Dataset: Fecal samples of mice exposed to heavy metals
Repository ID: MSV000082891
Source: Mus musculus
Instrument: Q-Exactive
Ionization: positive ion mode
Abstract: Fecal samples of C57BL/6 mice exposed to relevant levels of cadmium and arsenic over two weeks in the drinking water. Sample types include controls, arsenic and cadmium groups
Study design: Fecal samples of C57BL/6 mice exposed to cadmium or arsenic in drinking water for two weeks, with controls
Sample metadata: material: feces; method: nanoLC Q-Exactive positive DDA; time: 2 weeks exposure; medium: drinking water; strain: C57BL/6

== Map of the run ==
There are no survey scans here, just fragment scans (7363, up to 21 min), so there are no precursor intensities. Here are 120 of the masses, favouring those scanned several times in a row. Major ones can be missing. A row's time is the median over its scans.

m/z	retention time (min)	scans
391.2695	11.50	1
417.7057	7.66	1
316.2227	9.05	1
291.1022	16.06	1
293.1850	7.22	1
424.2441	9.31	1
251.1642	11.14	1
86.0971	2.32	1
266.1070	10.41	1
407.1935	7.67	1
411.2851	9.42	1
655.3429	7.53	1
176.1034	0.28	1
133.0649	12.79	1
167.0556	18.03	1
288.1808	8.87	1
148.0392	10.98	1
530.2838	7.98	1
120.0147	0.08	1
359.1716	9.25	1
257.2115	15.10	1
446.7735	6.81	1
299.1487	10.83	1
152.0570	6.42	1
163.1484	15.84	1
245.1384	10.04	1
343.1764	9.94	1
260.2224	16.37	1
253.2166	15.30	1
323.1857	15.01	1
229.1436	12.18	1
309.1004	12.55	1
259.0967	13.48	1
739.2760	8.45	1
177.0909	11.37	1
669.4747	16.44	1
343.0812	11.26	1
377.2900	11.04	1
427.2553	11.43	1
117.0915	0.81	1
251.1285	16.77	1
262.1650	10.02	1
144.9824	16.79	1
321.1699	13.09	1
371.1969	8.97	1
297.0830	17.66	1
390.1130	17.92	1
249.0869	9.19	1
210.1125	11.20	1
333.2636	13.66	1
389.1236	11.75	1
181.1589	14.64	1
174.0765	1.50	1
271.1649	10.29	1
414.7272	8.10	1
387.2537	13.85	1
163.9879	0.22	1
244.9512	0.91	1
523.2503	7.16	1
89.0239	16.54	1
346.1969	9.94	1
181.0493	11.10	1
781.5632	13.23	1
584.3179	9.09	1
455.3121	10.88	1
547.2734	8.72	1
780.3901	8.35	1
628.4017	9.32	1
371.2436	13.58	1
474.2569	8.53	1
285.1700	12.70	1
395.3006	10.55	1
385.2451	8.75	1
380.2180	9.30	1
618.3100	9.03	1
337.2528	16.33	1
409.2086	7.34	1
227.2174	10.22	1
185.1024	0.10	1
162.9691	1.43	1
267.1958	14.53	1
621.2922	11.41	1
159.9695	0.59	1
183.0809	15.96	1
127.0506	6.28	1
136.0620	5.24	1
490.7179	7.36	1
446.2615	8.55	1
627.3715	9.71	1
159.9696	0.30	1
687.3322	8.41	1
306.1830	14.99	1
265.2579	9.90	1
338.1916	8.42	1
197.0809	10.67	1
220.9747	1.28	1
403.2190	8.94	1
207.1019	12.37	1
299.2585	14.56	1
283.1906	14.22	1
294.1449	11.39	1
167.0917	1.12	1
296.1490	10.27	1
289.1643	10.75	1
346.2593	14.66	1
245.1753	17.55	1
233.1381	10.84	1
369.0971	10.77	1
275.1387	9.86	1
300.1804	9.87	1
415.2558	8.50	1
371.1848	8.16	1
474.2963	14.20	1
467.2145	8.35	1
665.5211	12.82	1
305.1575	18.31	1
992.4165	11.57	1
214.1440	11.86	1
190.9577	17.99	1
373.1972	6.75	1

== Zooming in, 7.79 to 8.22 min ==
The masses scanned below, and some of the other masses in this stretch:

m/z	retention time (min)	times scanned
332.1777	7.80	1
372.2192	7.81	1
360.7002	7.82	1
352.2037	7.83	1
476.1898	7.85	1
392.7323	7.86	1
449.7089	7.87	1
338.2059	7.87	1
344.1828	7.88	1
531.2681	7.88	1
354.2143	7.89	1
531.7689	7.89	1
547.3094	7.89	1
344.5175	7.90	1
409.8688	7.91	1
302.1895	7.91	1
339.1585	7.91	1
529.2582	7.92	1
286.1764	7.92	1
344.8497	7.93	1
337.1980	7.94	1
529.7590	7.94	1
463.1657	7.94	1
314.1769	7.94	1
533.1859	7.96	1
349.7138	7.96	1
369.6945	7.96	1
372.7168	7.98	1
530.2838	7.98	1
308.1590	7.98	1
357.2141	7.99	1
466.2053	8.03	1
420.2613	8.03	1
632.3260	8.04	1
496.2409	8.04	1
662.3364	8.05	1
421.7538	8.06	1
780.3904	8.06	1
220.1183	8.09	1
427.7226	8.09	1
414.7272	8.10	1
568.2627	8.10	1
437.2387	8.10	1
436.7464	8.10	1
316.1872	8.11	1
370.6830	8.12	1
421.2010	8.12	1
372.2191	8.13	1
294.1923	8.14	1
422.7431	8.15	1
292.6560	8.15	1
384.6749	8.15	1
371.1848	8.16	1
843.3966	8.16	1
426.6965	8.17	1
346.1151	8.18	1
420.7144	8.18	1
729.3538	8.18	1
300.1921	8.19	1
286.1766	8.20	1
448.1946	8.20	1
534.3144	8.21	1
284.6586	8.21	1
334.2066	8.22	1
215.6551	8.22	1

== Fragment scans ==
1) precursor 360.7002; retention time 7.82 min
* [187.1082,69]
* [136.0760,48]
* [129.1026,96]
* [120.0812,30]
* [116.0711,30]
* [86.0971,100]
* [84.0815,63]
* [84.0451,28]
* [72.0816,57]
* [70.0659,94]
By mass alone: 120.0812 C8H10N+, 116.0711 C5H10NO2+, 86.0971 C5H12N+, 84.0815 C5H10N+, 84.0451 C4H6NO+, 72.0816 C4H10N+, 70.0659 C4H8N+. Often a marker: 120.0812 (phenylalanine immonium), 86.0971 (leucine or isoleucine immonium), 84.0815 (lysine or pipecolate immonium); isomers are possible.

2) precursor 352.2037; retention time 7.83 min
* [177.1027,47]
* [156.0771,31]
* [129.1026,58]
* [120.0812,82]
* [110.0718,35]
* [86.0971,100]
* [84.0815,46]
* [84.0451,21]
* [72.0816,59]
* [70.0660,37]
By mass alone: 156.0771 C6H10N3O2+, 120.0812 C8H10N+, 110.0718 C5H8N3+, 86.0971 C5H12N+, 84.0815 C5H10N+, 84.0451 C4H6NO+, 72.0816 C4H10N+, 70.0660 C4H8N+. Often a marker: 120.0812 (phenylalanine immonium), 110.0718 (histidine immonium), 86.0971 (leucine or isoleucine immonium); isomers are possible. Candidate ion formulas, none certain: C21H26N3O2+ 0.09.

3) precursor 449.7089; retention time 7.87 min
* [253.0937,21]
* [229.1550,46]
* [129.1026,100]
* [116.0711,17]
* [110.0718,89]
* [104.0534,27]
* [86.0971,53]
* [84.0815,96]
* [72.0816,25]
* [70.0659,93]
By mass alone: 116.0711 C5H10NO2+, 110.0718 C5H8N3+, 86.0971 C5H12N+, 84.0815 C5H10N+, 72.0816 C4H10N+, 70.0659 C4H8N+. Often a marker: 110.0718 (histidine immonium), 86.0971 (leucine or isoleucine immonium), 84.0815 (lysine or pipecolate immonium); isomers are possible.

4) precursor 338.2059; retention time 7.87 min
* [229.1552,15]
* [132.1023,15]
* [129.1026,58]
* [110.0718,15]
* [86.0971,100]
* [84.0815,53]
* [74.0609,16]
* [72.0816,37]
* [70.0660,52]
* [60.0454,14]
By mass alone: 110.0718 C5H8N3+, 86.0971 C5H12N+, 84.0815 C5H10N+, 74.0609 C3H8NO+, 72.0816 C4H10N+, 70.0660 C4H8N+, 60.0454 C2H6NO+. Often a marker: 110.0718 (histidine immonium), 86.0971 (leucine or isoleucine immonium), 84.0815 (lysine or pipecolate immonium); isomers are possible.

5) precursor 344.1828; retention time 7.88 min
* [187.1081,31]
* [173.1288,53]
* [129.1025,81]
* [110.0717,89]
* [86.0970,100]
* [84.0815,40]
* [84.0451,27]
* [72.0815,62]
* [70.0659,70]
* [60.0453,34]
Ion C15H26N3O6+, likely [M+H]+ of C15H25N3O6; structure open. Confidence 0.90.
Fragment ions:
187.1081 C8H15N2O3+
173.1288 C8H17N2O2+
129.1025 C6H13N2O+
110.0717 C5H8N3+
86.0970 C5H12N+
84.0815 C5H10N+
84.0451 C4H6NO+
72.0815 C4H10N+
70.0659 C4H8N+
60.0453 C2H6NO+

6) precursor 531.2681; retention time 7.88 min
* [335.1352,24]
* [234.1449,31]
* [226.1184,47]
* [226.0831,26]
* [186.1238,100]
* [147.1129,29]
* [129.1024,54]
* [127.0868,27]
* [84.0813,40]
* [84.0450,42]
By mass alone: 147.1129 C6H15N2O2+, 84.0813 C5H10N+, 84.0450 C4H6NO+. Often a marker: 84.0813 (lysine or pipecolate immonium), 84.0450 (glutamate or glutamine fragment); isomers are possible.

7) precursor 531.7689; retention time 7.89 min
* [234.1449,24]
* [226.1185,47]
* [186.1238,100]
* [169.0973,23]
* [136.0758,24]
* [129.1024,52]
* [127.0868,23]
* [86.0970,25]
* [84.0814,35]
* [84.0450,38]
By mass alone: 86.0970 C5H12N+, 84.0814 C5H10N+, 84.0450 C4H6NO+. Often a marker: 86.0970 (leucine or isoleucine immonium), 84.0814 (lysine or pipecolate immonium), 84.0450 (glutamate or glutamine fragment); isomers are possible.

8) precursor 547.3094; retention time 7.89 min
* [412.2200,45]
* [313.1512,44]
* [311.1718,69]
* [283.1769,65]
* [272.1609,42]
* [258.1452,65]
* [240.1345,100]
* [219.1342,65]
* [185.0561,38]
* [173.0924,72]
Ion C23H43N6O9+, likely [M+H]+ of C23H42N6O9; structure open. Confidence 0.99.
Fragment ions:
412.2200 C18H30N5O6+
272.1609 C12H22N3O4+
258.1452 C11H20N3O4+
240.1345 C11H18N3O3+
219.1342 C9H19N2O4+
185.0561 C7H9N2O4+
173.0924 C7H13N2O3+

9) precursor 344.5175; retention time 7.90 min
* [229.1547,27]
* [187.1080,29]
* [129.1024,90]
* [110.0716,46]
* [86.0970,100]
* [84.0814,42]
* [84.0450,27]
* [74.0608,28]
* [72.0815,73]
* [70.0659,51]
By mass alone: 110.0716 C5H8N3+, 86.0970 C5H12N+, 84.0814 C5H10N+, 84.0450 C4H6NO+, 74.0608 C3H8NO+, 72.0815 C4H10N+, 70.0659 C4H8N+. Often a marker: 110.0716 (histidine immonium), 86.0970 (leucine or isoleucine immonium), 84.0814 (lysine or pipecolate immonium); isomers are possible.

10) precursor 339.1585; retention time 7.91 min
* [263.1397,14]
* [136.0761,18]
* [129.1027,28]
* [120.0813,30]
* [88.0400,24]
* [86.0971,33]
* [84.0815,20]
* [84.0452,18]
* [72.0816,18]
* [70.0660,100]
By mass alone: 120.0813 C8H10N+, 88.0400 C3H6NO2+, 86.0971 C5H12N+, 84.0815 C5H10N+, 84.0452 C4H6NO+, 72.0816 C4H10N+, 70.0660 C4H8N+. Often a marker: 120.0813 (phenylalanine immonium), 86.0971 (leucine or isoleucine immonium), 84.0815 (lysine or pipecolate immonium); isomers are possible.

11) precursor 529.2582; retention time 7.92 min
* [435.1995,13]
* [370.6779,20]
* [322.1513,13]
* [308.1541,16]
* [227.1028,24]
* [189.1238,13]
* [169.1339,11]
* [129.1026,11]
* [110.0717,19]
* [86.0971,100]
By mass alone: 110.0717 C5H8N3+, 86.0971 C5H12N+. Often a marker: 110.0717 (histidine immonium), 86.0971 (leucine or isoleucine immonium); isomers are possible.

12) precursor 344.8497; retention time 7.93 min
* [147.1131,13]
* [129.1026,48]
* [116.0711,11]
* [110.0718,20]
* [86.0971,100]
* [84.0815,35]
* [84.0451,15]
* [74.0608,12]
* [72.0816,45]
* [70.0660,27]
By mass alone: 116.0711 C5H10NO2+, 110.0718 C5H8N3+, 86.0971 C5H12N+, 84.0815 C5H10N+, 84.0451 C4H6NO+, 74.0608 C3H8NO+, 72.0816 C4H10N+, 70.0660 C4H8N+. Often a marker: 110.0718 (histidine immonium), 86.0971 (leucine or isoleucine immonium), 84.0815 (lysine or pipecolate immonium); isomers are possible.

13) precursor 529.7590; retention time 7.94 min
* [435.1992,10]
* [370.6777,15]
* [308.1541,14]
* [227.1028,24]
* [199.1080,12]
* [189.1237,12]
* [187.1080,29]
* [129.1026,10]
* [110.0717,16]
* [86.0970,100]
By mass alone: 110.0717 C5H8N3+, 86.0970 C5H12N+. Often a marker: 110.0717 (histidine immonium), 86.0970 (leucine or isoleucine immonium); isomers are possible.

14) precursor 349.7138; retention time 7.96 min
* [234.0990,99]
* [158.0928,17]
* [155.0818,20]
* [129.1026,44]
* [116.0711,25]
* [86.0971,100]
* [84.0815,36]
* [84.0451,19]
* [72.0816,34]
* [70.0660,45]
By mass alone: 116.0711 C5H10NO2+, 86.0971 C5H12N+, 84.0815 C5H10N+, 84.0451 C4H6NO+, 72.0816 C4H10N+, 70.0660 C4H8N+. Often a marker: 86.0971 (leucine or isoleucine immonium), 84.0815 (lysine or pipecolate immonium), 84.0451 (glutamate or glutamine fragment); isomers are possible.

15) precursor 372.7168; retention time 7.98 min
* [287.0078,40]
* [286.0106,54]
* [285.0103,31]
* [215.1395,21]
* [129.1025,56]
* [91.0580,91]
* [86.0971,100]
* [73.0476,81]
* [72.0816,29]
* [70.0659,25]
By mass alone: 86.0971 C5H12N+, 72.0816 C4H10N+, 70.0659 C4H8N+. Often a marker: 86.0971 (leucine or isoleucine immonium), 70.0659 (proline immonium); isomers are possible.

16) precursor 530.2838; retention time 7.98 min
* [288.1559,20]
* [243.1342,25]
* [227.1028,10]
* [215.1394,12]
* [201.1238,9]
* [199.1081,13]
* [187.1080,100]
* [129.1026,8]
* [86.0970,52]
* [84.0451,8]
Ion C23H40N5O9+, likely [M+H]+ of C23H39N5O9; structure open. Confidence 0.98.
Fragment ions:
288.1559 C12H22N3O5+
243.1342 C11H19N2O4+
227.1028 C10H15N2O4+
215.1394 C10H19N2O3+
201.1238 C9H17N2O3+
199.1081 C9H15N2O3+
187.1080 C8H15N2O3+
129.1026 C6H13N2O+
86.0970 C5H12N+
84.0451 C4H6NO+

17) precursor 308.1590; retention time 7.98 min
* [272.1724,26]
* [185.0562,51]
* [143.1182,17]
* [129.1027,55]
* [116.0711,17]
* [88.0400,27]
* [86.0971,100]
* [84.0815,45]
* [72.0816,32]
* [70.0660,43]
Ion formula probably C13H23N3NaO4+. This spectrum alone may not be enough to confirm it. Confidence 0.56.
Fragment ions:
185.0562 C7H9N2O4+
143.1182 C7H15N2O+
129.1027 C6H13N2O+
116.0711 C5H10NO2+
88.0400 C3H6NO2+
86.0971 C5H12N+
84.0815 C5H10N+
72.0816 C4H10N+
70.0660 C4H8N+

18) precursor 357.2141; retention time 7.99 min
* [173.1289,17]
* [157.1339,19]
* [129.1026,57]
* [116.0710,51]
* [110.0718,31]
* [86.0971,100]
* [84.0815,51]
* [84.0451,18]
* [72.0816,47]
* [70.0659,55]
Ion C16H29N4O5+, likely [M+H]+ of C16H28N4O5; structure open. Confidence 0.94.
Fragment ions:
173.1289 C8H17N2O2+
157.1339 C8H17N2O+
129.1026 C6H13N2O+
116.0710 C5H10NO2+
110.0718 C5H8N3+
86.0971 C5H12N+
84.0815 C5H10N+
84.0451 C4H6NO+
72.0816 C4H10N+
70.0659 C4H8N+

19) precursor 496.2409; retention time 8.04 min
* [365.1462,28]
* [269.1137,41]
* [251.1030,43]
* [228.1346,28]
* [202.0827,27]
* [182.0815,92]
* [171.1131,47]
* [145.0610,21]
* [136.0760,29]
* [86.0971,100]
Ion C22H34N5O8+, likely [M+H]+ of C22H33N5O8; structure open. Confidence 0.99.
Possible structures for C22H33N5O8 [M+H]+ (probability):
0.11 CCC(C)C(N)C(=O)NCC(=O)NCC(=O)NC(CO)C(=O)NC(Cc1ccc(O)cc1)C(=O)O (in silico)
0.89 not listed
Fragment ions:
365.1462 C16H21N4O6+
269.1137 C12H17N2O5+
251.1030 C12H15N2O4+
228.1346 C10H18N3O3+
202.0827 C7H12N3O4+
182.0815 C9H12NO3+
171.1131 C8H15N2O2+
145.0610 C5H9N2O3+
136.0760 C8H10NO+
86.0971 C5H12N+

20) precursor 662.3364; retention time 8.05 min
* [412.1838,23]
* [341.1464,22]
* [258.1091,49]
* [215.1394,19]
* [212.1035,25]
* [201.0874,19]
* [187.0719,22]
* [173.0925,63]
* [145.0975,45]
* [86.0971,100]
By mass alone: 173.0925 C7H13N2O3+, 145.0975 C6H13N2O2+, 86.0971 C5H12N+. Often a marker: 86.0971 (leucine or isoleucine immonium); isomers are possible.

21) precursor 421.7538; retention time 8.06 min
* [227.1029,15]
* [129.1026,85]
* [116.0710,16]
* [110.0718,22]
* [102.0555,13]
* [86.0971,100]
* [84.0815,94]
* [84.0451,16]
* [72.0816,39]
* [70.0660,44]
By mass alone: 116.0710 C5H10NO2+, 110.0718 C5H8N3+, 102.0555 C4H8NO2+, 86.0971 C5H12N+, 84.0815 C5H10N+, 84.0451 C4H6NO+, 72.0816 C4H10N+, 70.0660 C4H8N+. Often a marker: 110.0718 (histidine immonium), 86.0971 (leucine or isoleucine immonium), 84.0815 (lysine or pipecolate immonium); isomers are possible.

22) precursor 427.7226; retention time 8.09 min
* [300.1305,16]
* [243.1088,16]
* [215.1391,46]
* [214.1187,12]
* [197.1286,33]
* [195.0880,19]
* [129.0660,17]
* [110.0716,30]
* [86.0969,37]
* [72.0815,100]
By mass alone: 129.0660 C5H9N2O2+, 110.0716 C5H8N3+, 86.0969 C5H12N+, 72.0815 C4H10N+. Often a marker: 110.0716 (histidine immonium), 86.0969 (leucine or isoleucine immonium); isomers are possible.

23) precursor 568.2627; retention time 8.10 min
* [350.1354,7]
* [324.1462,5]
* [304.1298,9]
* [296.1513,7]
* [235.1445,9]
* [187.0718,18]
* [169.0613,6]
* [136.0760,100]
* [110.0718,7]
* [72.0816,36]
Ion C25H38N5O10+, likely [M+H]+ of C25H37N5O10; structure open. Confidence 0.91.
Possible structures for C25H37N5O10 [M+H]+ (probability):
0.13 CC(C)C(NC(=O)C(Cc1ccc(O)cc1)NC(=O)CNC(=O)C(N)CCC(=O)O)C(=O)NC(C(=O)O)C(C)O (in silico)
0.87 not listed
Fragment ions:
350.1354 C16H20N3O6+
324.1462 C16H22NO6+
304.1298 C15H18N3O4+
235.1445 C13H19N2O2+
187.0718 C7H11N2O4+
169.0613 C7H9N2O3+
136.0760 C8H10NO+
110.0718 C5H8N3+
72.0816 C4H10N+

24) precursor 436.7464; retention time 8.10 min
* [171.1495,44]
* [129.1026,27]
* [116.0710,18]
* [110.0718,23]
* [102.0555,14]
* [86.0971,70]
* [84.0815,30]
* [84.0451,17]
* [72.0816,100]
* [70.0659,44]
By mass alone: 116.0710 C5H10NO2+, 110.0718 C5H8N3+, 102.0555 C4H8NO2+, 86.0971 C5H12N+, 84.0815 C5H10N+, 84.0451 C4H6NO+, 72.0816 C4H10N+, 70.0659 C4H8N+. Often a marker: 110.0718 (histidine immonium), 86.0971 (leucine or isoleucine immonium), 84.0815 (lysine or pipecolate immonium); isomers are possible.

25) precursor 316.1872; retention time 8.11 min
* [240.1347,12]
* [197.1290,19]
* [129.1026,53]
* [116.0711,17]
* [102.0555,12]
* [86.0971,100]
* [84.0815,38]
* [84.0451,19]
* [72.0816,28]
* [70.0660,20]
Ion C14H26N3O5+, likely [M+H]+ of C14H25N3O5; structure open. Confidence 0.84.
Fragment ions:
240.1347 C11H18N3O3+
197.1290 C10H17N2O2+
129.1026 C6H13N2O+
116.0711 C5H10NO2+
102.0555 C4H8NO2+
86.0971 C5H12N+
84.0815 C5H10N+
84.0451 C4H6NO+
72.0816 C4H10N+
70.0660 C4H8N+

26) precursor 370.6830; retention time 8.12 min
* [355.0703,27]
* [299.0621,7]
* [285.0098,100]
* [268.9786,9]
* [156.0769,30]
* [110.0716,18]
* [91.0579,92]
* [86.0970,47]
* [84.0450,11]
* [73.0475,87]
By mass alone: 156.0769 C6H10N3O2+, 110.0716 C5H8N3+, 86.0970 C5H12N+, 84.0450 C4H6NO+. Often a marker: 110.0716 (histidine immonium), 86.0970 (leucine or isoleucine immonium); isomers are possible.

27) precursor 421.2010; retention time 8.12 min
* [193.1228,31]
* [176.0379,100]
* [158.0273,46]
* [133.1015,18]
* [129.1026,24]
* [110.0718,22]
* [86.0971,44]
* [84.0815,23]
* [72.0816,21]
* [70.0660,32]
Candidate ion formulas, none certain: C18H33N2O7S+ 0.75; C19H29N6O3S+ 0.16. Under C18H33N2O7S+: peaks explained: 193.1228 C12H17O2+, 176.0379 C6H10NO3S+, 158.0273 C6H8NO2S+, 133.1015 C10H13+, 129.1026 C6H13N2O+, 86.0971 C5H12N+, 84.0815 C5H10N+, 72.0816 C4H10N+, 70.0660 C4H8N+.

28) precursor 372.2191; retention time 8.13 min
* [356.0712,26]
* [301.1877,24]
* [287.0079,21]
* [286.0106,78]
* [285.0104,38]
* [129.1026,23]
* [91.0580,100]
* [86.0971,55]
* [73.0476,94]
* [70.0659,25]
By mass alone: 86.0971 C5H12N+, 70.0659 C4H8N+. Often a marker: 86.0971 (leucine or isoleucine immonium), 70.0659 (proline immonium); isomers are possible.

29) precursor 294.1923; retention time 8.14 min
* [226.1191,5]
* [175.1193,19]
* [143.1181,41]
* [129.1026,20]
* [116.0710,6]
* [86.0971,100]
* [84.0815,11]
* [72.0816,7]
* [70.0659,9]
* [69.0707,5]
By mass alone: 116.0710 C5H10NO2+, 86.0971 C5H12N+, 84.0815 C5H10N+, 72.0816 C4H10N+, 70.0659 C4H8N+. Often a marker: 86.0971 (leucine or isoleucine immonium); isomers are possible.

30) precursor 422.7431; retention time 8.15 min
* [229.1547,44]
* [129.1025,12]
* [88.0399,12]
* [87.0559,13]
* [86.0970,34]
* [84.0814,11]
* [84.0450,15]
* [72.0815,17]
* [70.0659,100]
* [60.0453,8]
By mass alone: 88.0399 C3H6NO2+, 87.0559 C3H7N2O+, 86.0970 C5H12N+, 84.0814 C5H10N+, 84.0450 C4H6NO+, 72.0815 C4H10N+, 70.0659 C4H8N+, 60.0453 C2H6NO+. Often a marker: 86.0970 (leucine or isoleucine immonium), 70.0659 (proline immonium); isomers are possible.

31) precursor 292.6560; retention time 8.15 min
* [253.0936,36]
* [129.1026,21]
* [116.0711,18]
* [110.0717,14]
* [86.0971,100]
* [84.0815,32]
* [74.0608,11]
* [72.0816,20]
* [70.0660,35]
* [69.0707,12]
By mass alone: 86.0971 C5H12N+, 84.0815 C5H10N+, 74.0608 C3H8NO+, 72.0816 C4H10N+, 70.0660 C4H8N+, 69.0707 C5H9+. Often a marker: 86.0971 (leucine or isoleucine immonium), 84.0815 (lysine or pipecolate immonium), 70.0660 (proline immonium); isomers are possible.

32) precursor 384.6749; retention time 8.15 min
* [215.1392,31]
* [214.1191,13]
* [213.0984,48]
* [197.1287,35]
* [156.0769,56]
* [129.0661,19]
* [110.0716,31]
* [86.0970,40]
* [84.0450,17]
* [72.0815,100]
By mass alone: 156.0769 C6H10N3O2+, 129.0661 C5H9N2O2+, 110.0716 C5H8N3+, 86.0970 C5H12N+, 84.0450 C4H6NO+, 72.0815 C4H10N+. Often a marker: 110.0716 (histidine immonium), 86.0970 (leucine or isoleucine immonium), 84.0450 (glutamate or glutamine fragment); isomers are possible.

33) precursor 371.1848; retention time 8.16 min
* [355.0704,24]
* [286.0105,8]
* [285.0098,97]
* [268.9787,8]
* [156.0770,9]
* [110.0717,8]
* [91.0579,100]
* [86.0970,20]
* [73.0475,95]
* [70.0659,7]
By mass alone: 156.0770 C6H10N3O2+, 110.0717 C5H8N3+, 86.0970 C5H12N+, 70.0659 C4H8N+. Often a marker: 86.0970 (leucine or isoleucine immonium); isomers are possible.

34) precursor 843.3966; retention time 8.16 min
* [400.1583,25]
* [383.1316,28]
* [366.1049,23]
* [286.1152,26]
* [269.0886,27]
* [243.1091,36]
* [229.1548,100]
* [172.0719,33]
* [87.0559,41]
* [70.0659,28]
By mass alone: 172.0719 C6H10N3O3+, 87.0559 C3H7N2O+, 70.0659 C4H8N+. Often a marker: 70.0659 (proline immonium); isomers are possible.

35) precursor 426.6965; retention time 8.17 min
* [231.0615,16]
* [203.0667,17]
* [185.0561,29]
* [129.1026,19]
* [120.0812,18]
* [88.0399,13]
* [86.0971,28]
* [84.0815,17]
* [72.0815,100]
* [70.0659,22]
By mass alone: 120.0812 C8H10N+, 88.0399 C3H6NO2+, 86.0971 C5H12N+, 84.0815 C5H10N+, 72.0815 C4H10N+, 70.0659 C4H8N+. Often a marker: 120.0812 (phenylalanine immonium), 86.0971 (leucine or isoleucine immonium), 84.0815 (lysine or pipecolate immonium); isomers are possible.

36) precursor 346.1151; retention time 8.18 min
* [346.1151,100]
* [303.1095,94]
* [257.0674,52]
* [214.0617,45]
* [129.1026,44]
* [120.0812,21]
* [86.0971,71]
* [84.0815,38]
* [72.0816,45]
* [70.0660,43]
Neutral losses: HNCO to 303.1095. By mass alone: 120.0812 C8H10N+, 86.0971 C5H12N+, 84.0815 C5H10N+, 72.0816 C4H10N+, 70.0660 C4H8N+. Often a marker: 120.0812 (phenylalanine immonium), 86.0971 (leucine or isoleucine immonium), 84.0815 (lysine or pipecolate immonium); isomers are possible.

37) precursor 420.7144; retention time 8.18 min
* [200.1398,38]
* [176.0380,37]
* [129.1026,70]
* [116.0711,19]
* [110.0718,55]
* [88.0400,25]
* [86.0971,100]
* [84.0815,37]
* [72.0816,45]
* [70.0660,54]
By mass alone: 116.0711 C5H10NO2+, 110.0718 C5H8N3+, 88.0400 C3H6NO2+, 86.0971 C5H12N+, 84.0815 C5H10N+, 72.0816 C4H10N+, 70.0660 C4H8N+. Often a marker: 110.0718 (histidine immonium), 86.0971 (leucine or isoleucine immonium), 84.0815 (lysine or pipecolate immonium); isomers are possible.

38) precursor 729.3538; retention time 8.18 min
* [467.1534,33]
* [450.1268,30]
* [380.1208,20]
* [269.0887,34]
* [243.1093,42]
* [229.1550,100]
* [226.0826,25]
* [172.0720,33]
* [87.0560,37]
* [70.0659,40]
By mass alone: 172.0720 C6H10N3O3+, 87.0560 C3H7N2O+, 70.0659 C4H8N+. Often a marker: 70.0659 (proline immonium); isomers are possible.

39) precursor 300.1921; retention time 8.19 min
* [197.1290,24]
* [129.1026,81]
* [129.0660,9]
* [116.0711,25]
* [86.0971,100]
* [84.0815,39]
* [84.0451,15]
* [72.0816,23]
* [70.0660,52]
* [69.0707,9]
Ion C14H26N3O4+, likely [M+H]+ of C14H25N3O4; structure open. Confidence 0.98.
Fragment ions:
197.1290 C10H17N2O2+
129.1026 C6H13N2O+
129.0660 C5H9N2O2+
116.0711 C5H10NO2+
86.0971 C5H12N+
84.0815 C5H10N+
84.0451 C4H6NO+
72.0816 C4H10N+
70.0660 C4H8N+
69.0707 C5H9+

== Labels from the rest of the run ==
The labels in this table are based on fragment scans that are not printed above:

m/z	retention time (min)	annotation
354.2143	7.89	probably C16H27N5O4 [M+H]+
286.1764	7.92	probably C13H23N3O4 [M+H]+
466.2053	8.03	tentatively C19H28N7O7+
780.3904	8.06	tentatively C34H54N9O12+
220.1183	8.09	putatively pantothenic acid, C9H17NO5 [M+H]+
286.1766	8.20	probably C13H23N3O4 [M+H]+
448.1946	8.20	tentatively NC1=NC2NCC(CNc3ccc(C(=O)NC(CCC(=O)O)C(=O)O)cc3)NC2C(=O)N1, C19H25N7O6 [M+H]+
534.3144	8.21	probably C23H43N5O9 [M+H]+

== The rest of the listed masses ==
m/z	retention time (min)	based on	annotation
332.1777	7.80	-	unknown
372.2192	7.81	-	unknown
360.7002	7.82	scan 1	unknown
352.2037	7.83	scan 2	unknown
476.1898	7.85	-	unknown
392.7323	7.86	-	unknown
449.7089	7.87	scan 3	unknown
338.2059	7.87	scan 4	unknown
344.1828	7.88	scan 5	probably C15H25N3O6 [M+H]+
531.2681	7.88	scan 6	unknown
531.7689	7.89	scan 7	unknown
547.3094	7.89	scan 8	probably C23H42N6O9 [M+H]+
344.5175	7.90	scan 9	unknown
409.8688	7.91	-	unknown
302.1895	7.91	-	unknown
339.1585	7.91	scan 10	unknown
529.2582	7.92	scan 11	unknown
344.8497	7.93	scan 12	unknown
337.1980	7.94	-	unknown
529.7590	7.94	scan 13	unknown
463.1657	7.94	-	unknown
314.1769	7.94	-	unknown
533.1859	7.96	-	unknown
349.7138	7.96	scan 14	unknown
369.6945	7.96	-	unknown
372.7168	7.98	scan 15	unknown
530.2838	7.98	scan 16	probably C23H39N5O9 [M+H]+
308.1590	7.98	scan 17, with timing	probably [M+Na]+ of the molecule that gives 286.1764 (C13H23N3O4)
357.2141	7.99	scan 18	probably C16H28N4O5 [M+H]+
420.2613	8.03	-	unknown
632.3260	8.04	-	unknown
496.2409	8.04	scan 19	probably C22H33N5O8 [M+H]+
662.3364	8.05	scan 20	unknown
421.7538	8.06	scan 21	unknown
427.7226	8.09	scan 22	unknown
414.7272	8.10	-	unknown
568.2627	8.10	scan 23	probably C25H37N5O10 [M+H]+
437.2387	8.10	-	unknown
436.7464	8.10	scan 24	unknown
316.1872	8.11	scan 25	probably C14H25N3O5 [M+H]+
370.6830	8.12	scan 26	unknown
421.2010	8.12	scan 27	unknown
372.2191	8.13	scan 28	unknown
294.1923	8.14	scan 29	unknown
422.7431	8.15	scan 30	unknown
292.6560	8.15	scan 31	unknown
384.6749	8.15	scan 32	unknown
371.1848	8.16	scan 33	unknown
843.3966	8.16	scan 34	unknown
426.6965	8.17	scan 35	unknown
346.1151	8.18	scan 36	unknown
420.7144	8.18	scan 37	unknown
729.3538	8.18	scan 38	unknown
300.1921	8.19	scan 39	probably C14H25N3O4 [M+H]+
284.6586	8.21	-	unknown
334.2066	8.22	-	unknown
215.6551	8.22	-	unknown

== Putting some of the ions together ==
- At 7.92 min, 2 masses probably come from one molecule, C13H23N3O4: 286.1764 [M+H]+ and 308.1590 [M+Na]+.